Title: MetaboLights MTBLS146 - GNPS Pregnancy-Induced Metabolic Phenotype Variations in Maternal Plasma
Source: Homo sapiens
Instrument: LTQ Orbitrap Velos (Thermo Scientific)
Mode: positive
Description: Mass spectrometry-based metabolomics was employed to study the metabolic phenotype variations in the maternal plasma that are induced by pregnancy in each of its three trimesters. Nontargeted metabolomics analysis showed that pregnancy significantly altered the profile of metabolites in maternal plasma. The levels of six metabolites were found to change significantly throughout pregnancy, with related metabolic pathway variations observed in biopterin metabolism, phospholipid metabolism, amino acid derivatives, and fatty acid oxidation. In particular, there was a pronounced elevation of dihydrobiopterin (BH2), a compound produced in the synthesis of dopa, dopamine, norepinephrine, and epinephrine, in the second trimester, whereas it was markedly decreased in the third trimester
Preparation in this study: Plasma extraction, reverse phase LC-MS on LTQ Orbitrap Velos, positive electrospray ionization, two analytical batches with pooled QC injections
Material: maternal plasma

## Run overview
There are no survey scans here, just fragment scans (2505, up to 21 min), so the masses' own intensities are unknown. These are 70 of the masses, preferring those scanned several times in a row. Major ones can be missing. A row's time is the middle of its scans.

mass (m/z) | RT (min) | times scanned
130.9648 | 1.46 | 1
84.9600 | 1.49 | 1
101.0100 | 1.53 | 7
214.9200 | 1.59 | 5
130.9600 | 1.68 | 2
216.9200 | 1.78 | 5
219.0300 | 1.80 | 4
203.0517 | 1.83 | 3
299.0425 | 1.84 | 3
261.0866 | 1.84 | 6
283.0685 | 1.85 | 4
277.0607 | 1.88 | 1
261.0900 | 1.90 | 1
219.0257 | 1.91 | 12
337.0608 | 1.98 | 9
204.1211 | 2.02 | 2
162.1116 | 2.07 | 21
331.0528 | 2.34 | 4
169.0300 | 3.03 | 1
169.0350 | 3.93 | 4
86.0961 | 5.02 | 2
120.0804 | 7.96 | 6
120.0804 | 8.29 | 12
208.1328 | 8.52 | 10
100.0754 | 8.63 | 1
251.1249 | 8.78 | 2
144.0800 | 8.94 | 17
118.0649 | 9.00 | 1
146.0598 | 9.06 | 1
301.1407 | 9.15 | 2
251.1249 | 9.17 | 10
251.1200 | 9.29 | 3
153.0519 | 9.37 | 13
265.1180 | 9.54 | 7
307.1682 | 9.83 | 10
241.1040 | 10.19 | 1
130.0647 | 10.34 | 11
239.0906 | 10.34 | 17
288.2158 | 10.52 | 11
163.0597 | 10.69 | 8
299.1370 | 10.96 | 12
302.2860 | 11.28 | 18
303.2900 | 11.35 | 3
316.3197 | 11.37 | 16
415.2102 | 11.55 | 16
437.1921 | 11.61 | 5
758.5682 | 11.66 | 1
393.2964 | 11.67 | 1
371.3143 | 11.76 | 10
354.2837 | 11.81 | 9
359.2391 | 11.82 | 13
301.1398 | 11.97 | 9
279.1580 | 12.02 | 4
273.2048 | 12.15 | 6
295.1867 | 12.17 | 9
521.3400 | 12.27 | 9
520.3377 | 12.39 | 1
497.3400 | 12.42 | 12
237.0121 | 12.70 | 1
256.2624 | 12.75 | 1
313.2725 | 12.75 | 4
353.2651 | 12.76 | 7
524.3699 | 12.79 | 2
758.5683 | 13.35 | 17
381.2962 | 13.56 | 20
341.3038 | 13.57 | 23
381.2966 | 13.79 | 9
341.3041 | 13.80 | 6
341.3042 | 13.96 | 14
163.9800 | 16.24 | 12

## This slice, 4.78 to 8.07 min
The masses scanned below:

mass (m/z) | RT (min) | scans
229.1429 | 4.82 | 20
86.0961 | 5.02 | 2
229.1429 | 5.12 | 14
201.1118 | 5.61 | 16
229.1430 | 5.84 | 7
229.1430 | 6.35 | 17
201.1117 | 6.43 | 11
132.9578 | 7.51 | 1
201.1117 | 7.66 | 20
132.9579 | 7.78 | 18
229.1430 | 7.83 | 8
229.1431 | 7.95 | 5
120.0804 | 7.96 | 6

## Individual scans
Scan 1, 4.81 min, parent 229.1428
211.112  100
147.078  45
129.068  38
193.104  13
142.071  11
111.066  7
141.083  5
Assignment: Best ion formula, uncertain: C12H21O4+. A better scan would help confirm this. Some main peaks are unassigned, so the spectrum may be mixed.

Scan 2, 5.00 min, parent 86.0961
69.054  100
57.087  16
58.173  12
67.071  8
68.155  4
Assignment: Best ion formula, uncertain: C5H12N+. A better scan would help confirm this. Some main peaks are unassigned, so the spectrum may be mixed.

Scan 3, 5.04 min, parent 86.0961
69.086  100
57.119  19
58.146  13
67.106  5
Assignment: Best ion formula, uncertain: C5H12N+. A better scan would help confirm this. Some main peaks are unassigned, so the spectrum may be mixed.

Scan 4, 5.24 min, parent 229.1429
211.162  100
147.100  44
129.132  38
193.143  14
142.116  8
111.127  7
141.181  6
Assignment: Best ion formula, uncertain: C12H21O4+. A better scan would help confirm this. Some main peaks are unassigned, so the spectrum may be mixed.

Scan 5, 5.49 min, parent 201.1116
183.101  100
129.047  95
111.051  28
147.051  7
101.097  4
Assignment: Best ion formula, uncertain: C10H17O4+. A better scan would help confirm this. Some main peaks are unassigned, so the spectrum may be mixed.

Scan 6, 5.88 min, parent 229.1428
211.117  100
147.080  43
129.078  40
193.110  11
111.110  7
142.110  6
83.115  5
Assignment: Best ion formula, uncertain: C12H21O4+. A better scan would help confirm this. Some main peaks are unassigned, so the spectrum may be mixed.

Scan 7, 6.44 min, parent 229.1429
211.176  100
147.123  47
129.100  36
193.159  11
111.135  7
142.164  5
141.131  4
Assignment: Best ion formula, uncertain: C12H21O4+. A better scan would help confirm this. Some main peaks are unassigned, so the spectrum may be mixed.

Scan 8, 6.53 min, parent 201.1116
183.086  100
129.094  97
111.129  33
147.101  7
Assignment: Best ion formula, uncertain: C10H17O4+. A better scan would help confirm this. Some main peaks are unassigned, so the spectrum may be mixed.

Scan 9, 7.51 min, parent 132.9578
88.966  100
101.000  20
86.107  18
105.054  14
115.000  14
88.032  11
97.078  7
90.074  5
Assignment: Reads as inorganic or metal-containing ion. A better scan would help confirm this.

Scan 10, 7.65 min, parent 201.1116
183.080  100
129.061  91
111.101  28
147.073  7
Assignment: Best ion formula, uncertain: C10H17O4+. A better scan would help confirm this. Some main peaks are unassigned, so the spectrum may be mixed.

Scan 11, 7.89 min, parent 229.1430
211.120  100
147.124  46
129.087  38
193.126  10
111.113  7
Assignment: Best ion formula, uncertain: C12H21O4+. A better scan would help confirm this. Some main peaks are unassigned, so the spectrum may be mixed.

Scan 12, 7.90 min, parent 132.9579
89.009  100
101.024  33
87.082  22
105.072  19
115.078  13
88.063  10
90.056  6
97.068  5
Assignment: Reads as inorganic or metal-containing ion. A better scan would help confirm this.

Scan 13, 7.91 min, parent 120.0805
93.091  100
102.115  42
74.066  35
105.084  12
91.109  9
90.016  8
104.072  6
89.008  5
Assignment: Best ion formula, uncertain: C8H10N+. A better scan would help confirm this. Some main peaks are unassigned, so the spectrum may be mixed.

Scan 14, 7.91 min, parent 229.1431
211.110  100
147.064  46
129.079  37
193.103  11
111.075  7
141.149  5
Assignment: The ion is C12H21O4+. A better scan would help confirm this. Some main peaks are unassigned, so the spectrum may be mixed.

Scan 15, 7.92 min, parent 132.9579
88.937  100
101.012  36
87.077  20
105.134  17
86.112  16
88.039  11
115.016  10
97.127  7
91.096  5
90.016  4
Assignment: Reads as inorganic or metal-containing ion. A better scan would help confirm this.

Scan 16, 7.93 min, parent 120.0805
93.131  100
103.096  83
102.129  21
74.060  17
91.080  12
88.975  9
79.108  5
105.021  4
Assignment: Best ion formula, uncertain: C8H10N+. A better scan would help confirm this. Some main peaks are unassigned, so the spectrum may be mixed.

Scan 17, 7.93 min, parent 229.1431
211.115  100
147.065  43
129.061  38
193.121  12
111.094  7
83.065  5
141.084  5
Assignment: The ion is C12H21O4+. A better scan would help confirm this. Some main peaks are unassigned, so the spectrum may be mixed.

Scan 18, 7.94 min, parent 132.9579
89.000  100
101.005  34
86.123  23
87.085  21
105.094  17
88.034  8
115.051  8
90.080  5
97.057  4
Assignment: Reads as inorganic or metal-containing ion. A better scan would help confirm this.

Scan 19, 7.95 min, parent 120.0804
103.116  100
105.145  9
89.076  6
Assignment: Best ion formula, uncertain: C8H10N+. A better scan would help confirm this. Some main peaks are unassigned, so the spectrum may be mixed.

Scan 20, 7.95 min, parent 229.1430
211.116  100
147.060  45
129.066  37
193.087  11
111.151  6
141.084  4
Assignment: Best ion formula, uncertain: C12H21O4+. A better scan would help confirm this. Some main peaks are unassigned, so the spectrum may be mixed.

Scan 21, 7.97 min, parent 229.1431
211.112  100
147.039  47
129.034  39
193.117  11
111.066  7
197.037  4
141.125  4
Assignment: Best ion formula, uncertain: C12H21O4+. A better scan would help confirm this. Some main peaks are unassigned, so the spectrum may be mixed.

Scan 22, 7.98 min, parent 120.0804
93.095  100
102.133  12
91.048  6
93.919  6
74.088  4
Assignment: Best ion formula, uncertain: C8H10N+. A better scan would help confirm this. Some main peaks are unassigned, so the spectrum may be mixed.

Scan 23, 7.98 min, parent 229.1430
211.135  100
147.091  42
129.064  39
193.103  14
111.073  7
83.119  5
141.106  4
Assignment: Likely formula C12H20O4 ([M+H]+, ion C12H21O4+). A better scan would help confirm this.
Annotated peaks: 211.135: C12H19O3+ loss of H2O

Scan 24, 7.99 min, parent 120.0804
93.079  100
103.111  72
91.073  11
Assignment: Best ion formula, uncertain: C8H10N+. A better scan would help confirm this. Some main peaks are unassigned, so the spectrum may be mixed.

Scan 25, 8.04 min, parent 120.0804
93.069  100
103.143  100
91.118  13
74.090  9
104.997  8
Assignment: The ion is C8H10N+. A better scan would help confirm this. Some main peaks are unassigned, so the spectrum may be mixed.

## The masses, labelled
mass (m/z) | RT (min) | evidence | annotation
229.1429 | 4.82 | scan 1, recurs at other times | tentatively C12H21O4+ (the spectrum may be mixed) (perhaps background, or a peak's tail)
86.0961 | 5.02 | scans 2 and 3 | tentatively C5H12N+ (the spectrum may be mixed)
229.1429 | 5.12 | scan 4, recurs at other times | tentatively C12H21O4+ (the spectrum may be mixed) (perhaps background, or a peak's tail)
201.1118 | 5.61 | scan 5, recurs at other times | tentatively C10H17O4+ (the spectrum may be mixed) (perhaps background, or a peak's tail)
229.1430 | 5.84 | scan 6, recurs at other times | tentatively C12H21O4+ (the spectrum may be mixed) (perhaps background, or a peak's tail)
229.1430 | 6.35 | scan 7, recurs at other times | tentatively C12H21O4+ (the spectrum may be mixed) (perhaps background, or a peak's tail)
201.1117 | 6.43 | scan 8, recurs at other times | tentatively C10H17O4+ (the spectrum may be mixed) (perhaps background, or a peak's tail)
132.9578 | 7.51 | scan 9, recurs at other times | probably an inorganic or metal-containing ion (perhaps background, or a peak's tail)
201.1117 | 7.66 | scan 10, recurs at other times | tentatively C10H17O4+ (the spectrum may be mixed) (perhaps background, or a peak's tail)
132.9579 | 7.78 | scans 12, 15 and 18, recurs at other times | probably an inorganic or metal-containing ion (perhaps background, or a peak's tail)
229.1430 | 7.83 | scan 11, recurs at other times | tentatively C12H21O4+ (the spectrum may be mixed) (perhaps background, or a peak's tail)
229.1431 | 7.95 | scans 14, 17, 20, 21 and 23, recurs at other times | probably C12H20O4 [M+H]+ (perhaps background, or a peak's tail)
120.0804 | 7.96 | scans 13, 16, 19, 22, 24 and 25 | tentatively C8H10N+ (the spectrum may be mixed)